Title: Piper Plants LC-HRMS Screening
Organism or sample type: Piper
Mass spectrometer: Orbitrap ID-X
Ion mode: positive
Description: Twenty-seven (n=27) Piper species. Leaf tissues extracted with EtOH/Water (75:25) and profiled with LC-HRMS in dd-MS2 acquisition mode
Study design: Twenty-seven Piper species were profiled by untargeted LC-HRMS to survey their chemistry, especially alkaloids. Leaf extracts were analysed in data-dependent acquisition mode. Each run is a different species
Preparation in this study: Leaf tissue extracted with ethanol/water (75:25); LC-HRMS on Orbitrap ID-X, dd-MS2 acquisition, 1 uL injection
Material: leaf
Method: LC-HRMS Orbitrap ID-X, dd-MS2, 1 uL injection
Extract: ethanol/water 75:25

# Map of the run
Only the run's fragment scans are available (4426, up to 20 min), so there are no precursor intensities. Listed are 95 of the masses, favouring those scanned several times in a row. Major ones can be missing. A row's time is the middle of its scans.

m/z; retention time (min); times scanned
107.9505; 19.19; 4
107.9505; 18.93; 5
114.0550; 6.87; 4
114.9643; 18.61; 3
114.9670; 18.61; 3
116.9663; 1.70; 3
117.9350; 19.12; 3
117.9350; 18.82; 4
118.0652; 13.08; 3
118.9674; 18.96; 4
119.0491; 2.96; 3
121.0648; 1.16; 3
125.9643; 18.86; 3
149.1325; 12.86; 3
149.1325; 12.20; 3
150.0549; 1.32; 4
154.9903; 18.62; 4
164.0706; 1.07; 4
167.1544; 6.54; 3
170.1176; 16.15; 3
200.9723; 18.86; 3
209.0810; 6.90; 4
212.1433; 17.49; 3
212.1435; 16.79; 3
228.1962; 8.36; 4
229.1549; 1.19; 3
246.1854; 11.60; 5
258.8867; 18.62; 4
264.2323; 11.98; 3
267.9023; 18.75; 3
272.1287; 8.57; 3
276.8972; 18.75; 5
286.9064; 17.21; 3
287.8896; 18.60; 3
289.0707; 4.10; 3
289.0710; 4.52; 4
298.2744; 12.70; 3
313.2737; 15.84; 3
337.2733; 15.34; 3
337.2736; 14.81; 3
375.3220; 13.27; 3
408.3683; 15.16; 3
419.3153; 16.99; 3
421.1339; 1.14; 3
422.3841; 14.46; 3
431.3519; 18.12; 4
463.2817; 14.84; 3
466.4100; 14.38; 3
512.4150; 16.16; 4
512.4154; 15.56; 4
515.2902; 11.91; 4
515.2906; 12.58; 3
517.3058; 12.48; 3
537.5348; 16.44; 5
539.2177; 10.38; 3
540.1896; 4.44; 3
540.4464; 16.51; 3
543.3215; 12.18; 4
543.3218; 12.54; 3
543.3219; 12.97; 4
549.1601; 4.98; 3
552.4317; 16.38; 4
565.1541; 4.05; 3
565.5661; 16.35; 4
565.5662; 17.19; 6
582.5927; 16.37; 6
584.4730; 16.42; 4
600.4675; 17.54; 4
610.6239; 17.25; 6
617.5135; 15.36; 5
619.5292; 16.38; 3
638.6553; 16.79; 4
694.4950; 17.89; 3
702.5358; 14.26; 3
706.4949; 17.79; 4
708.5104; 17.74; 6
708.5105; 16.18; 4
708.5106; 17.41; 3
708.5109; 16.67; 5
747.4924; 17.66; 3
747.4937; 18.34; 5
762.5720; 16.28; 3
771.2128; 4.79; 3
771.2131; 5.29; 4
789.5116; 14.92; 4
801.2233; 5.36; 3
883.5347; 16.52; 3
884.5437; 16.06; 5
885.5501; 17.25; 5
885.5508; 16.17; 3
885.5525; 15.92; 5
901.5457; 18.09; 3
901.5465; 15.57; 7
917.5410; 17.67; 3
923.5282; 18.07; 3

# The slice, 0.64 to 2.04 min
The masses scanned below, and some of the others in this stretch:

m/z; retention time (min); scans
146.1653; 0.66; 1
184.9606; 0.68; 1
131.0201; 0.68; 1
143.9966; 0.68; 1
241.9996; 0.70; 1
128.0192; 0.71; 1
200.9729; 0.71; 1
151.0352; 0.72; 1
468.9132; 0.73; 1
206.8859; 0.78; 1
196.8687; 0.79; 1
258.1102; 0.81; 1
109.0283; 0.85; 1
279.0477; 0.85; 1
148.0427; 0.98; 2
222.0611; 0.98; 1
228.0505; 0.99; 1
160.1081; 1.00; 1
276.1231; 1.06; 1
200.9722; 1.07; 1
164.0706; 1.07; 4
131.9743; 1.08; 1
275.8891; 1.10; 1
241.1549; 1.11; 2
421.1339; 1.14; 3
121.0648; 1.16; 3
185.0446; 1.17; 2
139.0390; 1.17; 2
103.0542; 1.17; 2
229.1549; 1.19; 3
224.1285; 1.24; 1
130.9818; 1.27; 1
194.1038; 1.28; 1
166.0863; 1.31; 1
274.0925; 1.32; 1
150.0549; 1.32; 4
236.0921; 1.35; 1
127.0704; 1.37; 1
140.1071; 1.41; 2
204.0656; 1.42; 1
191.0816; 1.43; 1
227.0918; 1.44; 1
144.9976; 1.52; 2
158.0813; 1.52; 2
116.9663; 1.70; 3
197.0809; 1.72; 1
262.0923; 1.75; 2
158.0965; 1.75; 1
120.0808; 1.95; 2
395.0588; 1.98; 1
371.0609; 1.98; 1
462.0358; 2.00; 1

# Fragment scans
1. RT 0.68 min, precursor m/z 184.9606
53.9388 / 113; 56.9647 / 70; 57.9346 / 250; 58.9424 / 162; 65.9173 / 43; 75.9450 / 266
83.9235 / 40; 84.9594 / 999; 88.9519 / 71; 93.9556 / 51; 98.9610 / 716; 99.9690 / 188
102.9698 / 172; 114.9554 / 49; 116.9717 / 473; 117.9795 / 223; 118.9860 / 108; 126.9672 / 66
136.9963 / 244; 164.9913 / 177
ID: Reads as inorganic or metal-containing ion.

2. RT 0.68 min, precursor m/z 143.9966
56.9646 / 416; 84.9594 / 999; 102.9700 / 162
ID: Reads as inorganic or metal-containing ion. This scan alone may not settle the call.

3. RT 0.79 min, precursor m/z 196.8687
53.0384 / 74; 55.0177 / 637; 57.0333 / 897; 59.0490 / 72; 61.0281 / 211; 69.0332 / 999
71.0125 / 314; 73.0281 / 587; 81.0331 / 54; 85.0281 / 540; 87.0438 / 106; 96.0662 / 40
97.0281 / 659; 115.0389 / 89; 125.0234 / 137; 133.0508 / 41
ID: No formula scored well. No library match.

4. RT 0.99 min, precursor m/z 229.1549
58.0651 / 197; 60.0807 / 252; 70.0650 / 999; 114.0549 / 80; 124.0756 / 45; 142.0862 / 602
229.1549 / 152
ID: Tentatively Tmap, CC(C(=O)N1CCCC1C(=O)[O-])[N+](C)(C)C (C11H21N2O3, [M]+). Likely class: Carboxylic acids and derivatives.
Fragment ions:
58.0651 C3H8N+
60.0807 C3H10N+
70.0650 C4H8N+
114.0549 C5H8NO2+
124.0756 C7H10NO+
142.0862 C7H12NO2+
229.1549 precursor
Possible structures for C11H20N2O3 [M]+ (probability):
70% Tmap, CC(C(=O)N1CCCC1C(=O)[O-])[N+](C)(C)C
30% none of these

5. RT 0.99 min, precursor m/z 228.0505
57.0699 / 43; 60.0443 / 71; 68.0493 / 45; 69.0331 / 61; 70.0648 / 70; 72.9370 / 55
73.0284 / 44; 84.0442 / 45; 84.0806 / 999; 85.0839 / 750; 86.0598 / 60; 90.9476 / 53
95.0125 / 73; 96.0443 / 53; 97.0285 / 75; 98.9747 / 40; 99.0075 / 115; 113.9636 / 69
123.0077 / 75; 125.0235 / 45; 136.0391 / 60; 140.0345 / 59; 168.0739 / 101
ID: Tentative composition C9H10NO6+.

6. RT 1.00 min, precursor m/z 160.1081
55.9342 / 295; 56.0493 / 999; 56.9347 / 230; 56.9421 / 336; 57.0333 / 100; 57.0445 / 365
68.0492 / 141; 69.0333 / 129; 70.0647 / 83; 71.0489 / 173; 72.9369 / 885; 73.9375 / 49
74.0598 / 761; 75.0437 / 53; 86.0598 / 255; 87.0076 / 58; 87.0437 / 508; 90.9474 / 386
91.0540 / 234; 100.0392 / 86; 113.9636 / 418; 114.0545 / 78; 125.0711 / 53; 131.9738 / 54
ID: Likely formula C6H13N3O2 ([M+H]+, ion C6H14N3O2+). This scan alone may not settle the call.
Fragment ions:
56.0493 C3H6N+
57.0333 C3H5O+
57.0445 C2H5N2+
68.0492 C4H6N+
69.0333 C4H5O+
70.0647 C4H8N+
71.0489 C4H7O+
74.0598 C3H8NO+
75.0437 C3H7O2+
86.0598 C4H8NO+
87.0437 C4H7O2+
100.0392 C4H6NO2+
114.0545 C5H8NO2+
125.0711 C6H9N2O+
Possible structures for C6H13N3O2 [M+H]+ (probability):
25% 4-[(N'-methylcarbamimidoyl)amino]butanoic acid, CN=C(N)NCCCC(=O)O
75% none of these

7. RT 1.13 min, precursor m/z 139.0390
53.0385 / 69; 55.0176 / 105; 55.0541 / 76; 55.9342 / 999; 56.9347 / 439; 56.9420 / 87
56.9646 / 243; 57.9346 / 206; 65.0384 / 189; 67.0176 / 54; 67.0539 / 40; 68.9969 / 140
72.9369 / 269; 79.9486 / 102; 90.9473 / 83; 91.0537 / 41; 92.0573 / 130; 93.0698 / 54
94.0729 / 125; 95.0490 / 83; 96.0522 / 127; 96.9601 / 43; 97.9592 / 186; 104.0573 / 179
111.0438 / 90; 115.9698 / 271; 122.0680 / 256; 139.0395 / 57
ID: Tentative composition C7H7O3+. Much of the strong signal is not assigned to this ion.

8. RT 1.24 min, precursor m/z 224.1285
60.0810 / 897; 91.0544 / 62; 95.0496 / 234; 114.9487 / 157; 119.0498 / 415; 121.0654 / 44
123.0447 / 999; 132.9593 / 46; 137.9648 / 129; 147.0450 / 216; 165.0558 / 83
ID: Tentative composition C12H18NO3+. This ion alone may not settle the call.
Fragment ions:
60.0810 C3H10N+
91.0544 C7H7+
95.0496 C6H7O+
119.0498 C8H7O+
121.0654 C8H9O+
123.0447 C7H7O2+

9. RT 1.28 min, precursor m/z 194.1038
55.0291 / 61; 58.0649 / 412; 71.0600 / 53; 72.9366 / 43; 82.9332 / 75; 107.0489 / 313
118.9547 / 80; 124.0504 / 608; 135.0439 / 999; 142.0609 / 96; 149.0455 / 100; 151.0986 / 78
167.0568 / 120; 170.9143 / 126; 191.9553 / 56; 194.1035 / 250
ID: Likely formula C8H11N5O ([M+H]+, ion C8H12N5O+).
Fragment ions:
55.0291 C2H3N2+
58.0649 C3H8N+
71.0600 C3H7N2+
124.0504 C5H6N3O+
149.0455 C6H5N4O+
194.1035 precursor
Possible structures for C8H11N5O [M+H]+ (probability):
16% 2-(dimethylamino)-9-methyl-1H-purin-6-one, CN(C)c1nc2c(ncn2C)c(=O)[nH]1
7% CN(C)c1nc(O)c2c(ncn2C)n1
6% 2-(dimethylamino)-3-methyl-7H-purin-6-one, CN(C)c1nc(=O)c2[nH]cnc2n1C
71% none of these

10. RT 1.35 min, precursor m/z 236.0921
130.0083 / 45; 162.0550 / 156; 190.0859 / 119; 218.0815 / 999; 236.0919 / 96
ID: Likely formula C12H13NO4 ([M+H]+, ion C12H14NO4+).
Fragment ions:
162.0550 C9H8NO2+
190.0859 C11H12NO2+
218.0815 C12H12NO3+
236.0919 precursor

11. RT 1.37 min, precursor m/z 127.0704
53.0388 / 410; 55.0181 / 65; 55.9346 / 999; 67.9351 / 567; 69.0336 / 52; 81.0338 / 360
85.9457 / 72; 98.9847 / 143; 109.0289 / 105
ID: No formula scored well. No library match.

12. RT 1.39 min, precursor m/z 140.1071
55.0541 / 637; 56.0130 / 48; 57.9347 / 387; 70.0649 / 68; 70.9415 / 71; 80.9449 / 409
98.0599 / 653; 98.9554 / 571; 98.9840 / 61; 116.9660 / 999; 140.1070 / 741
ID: Ion formula C8H14NO+; adduct and structure open. Much of the strong signal is not assigned to this ion.

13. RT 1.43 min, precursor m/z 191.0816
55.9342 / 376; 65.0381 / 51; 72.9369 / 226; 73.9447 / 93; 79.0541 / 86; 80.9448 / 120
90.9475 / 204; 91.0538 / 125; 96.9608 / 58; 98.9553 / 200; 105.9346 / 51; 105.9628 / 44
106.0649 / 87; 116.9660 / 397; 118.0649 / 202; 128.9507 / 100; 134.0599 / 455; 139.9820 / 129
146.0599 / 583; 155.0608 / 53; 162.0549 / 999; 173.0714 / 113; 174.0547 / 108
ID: Tentative composition C10H11N2O2+. This ion alone may not settle the call.
Fragment ions:
65.0381 C5H5+
79.0541 C6H7+
91.0538 C7H7+
106.0649 C7H8N+
118.0649 C8H8N+
134.0599 C8H8NO+
146.0599 C9H8NO+
155.0608 C10H7N2+
162.0549 C9H8NO2+
173.0714 C10H9N2O+
174.0547 C10H8NO2+

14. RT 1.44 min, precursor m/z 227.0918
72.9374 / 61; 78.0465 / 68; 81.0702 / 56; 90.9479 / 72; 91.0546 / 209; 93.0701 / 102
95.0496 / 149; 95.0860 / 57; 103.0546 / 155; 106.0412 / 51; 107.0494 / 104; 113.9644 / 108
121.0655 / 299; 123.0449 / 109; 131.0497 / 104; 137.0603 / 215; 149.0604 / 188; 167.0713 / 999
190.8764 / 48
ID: Mass differences fit C2H4O2 to 167.0713, C5H8O4 to 95.0496. Fragments with one fitting formula: 107.0494 C7H7O+, 103.0546 C8H7+, 93.0701 C7H9+, 91.0546 C7H7+, 81.0702 C6H9+. Commonly read as 91.0546 (benzyl or tropylium), though other structures fit. No formula scored well. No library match.

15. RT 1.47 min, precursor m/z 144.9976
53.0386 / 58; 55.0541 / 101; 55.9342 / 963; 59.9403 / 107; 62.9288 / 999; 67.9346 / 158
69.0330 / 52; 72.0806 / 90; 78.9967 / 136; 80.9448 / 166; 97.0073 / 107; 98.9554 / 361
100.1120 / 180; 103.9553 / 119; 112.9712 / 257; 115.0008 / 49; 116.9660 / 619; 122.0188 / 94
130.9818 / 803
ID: Reads as inorganic or metal-containing ion.

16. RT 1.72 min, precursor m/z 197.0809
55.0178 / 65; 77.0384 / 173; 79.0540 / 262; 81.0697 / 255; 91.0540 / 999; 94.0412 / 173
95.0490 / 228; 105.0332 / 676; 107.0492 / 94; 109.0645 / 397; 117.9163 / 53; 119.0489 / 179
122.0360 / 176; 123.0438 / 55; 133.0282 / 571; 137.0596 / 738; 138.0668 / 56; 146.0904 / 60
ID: Likely formula C10H12O4 ([M+H]+, ion C10H13O4+).
Fragment ions:
55.0178 C3H3O+
77.0384 C6H5+
79.0540 C6H7+
81.0697 C6H9+
91.0540 C7H7+
94.0412 C6H6O+•
95.0490 C6H7O+
105.0332 C7H5O+
107.0492 C7H7O+
109.0645 C7H9O+
119.0489 C8H7O+
122.0360 C7H6O2+•
123.0438 C7H7O2+
133.0282 C8H5O2+
137.0596 C8H9O2+
Possible structures for C10H12O4 [M+H]+ (probability):
12% 4-[(E)-2-hydroxyethenyl]-2,6-dimethoxyphenol, COc1cc(C=CO)cc(OC)c1O
88% none of these

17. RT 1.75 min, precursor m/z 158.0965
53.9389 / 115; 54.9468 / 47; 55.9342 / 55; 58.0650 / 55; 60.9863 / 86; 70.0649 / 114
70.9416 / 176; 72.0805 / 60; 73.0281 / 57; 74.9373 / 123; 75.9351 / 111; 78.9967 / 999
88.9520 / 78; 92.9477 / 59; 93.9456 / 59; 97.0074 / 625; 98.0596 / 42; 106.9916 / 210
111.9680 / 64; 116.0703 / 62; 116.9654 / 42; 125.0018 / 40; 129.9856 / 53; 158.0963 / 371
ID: No formula scored well. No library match.

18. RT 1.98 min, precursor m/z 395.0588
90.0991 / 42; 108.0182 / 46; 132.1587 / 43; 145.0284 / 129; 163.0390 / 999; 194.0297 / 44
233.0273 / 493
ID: Likely formula C15H16O11 ([M+Na]+, ion C15H16NaO11+). Likely class: Organooxygen compounds.
Fragment ions:
145.0284 C9H5O2+
163.0390 C9H7O3+
233.0273 C6H10NaO8+
Possible structures for C15H16O11 [M+Na]+ (probability):
44% 2-O-caffeoylglucaric acid, O=C(C=Cc1ccc(O)c(O)c1)OC(C(=O)O)C(O)C(O)C(O)C(=O)O
5% O=C(C=Cc1ccc(O)c(O)c1)OC(=O)C(O)C(O)C(O)C(O)C(=O)O
51% none of these

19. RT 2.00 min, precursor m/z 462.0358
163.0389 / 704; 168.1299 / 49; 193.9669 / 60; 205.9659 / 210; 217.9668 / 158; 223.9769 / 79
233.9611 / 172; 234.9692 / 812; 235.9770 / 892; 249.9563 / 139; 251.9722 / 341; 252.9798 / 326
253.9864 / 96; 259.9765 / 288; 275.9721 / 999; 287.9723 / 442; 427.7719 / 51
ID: Reads as inorganic or metal-containing ion.

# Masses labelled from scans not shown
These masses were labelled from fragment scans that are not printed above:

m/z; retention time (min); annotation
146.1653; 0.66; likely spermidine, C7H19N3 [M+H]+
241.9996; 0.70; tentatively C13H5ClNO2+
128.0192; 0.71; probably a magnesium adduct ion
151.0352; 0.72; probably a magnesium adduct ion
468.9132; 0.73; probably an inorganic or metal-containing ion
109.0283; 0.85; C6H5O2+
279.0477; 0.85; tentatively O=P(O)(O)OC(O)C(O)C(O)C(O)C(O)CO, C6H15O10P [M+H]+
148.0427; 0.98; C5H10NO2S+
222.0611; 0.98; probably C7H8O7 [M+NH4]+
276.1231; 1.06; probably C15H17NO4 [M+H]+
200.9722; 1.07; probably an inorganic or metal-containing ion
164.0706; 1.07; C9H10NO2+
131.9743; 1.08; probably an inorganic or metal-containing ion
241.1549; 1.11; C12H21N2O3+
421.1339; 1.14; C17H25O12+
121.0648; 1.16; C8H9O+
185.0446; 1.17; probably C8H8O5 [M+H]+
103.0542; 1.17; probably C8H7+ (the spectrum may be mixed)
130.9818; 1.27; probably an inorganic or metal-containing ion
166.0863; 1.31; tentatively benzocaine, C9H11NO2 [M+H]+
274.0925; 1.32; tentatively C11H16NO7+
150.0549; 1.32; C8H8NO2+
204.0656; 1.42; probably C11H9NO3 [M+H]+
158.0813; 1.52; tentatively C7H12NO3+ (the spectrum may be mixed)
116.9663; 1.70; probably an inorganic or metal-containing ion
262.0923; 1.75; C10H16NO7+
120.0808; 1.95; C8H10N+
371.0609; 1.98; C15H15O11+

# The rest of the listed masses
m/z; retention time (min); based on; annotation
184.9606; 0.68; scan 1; probably an inorganic or metal-containing ion
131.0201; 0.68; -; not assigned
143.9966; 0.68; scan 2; probably an inorganic or metal-containing ion
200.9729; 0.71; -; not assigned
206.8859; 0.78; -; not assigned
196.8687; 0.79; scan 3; not assigned
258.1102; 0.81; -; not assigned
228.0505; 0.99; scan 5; tentatively C9H10NO6+
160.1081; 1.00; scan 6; probably C6H13N3O2 [M+H]+
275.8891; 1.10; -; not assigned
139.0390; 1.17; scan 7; tentatively C7H7O3+ (the spectrum may be mixed)
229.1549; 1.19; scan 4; tentatively Tmap, C11H21N2O3 [M]+
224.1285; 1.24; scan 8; tentatively C12H18NO3+
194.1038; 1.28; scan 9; probably C8H11N5O [M+H]+
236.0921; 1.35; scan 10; probably C12H13NO4 [M+H]+
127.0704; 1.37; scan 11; not assigned
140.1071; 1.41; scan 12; probably C8H14NO+ (the spectrum may be mixed)
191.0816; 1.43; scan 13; tentatively C10H11N2O2+
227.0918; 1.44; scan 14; not assigned
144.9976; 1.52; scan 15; probably an inorganic or metal-containing ion
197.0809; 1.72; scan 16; probably C10H12O4 [M+H]+
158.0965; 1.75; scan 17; not assigned
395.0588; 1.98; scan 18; probably C15H16O11 [M+Na]+
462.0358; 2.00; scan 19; probably an inorganic or metal-containing ion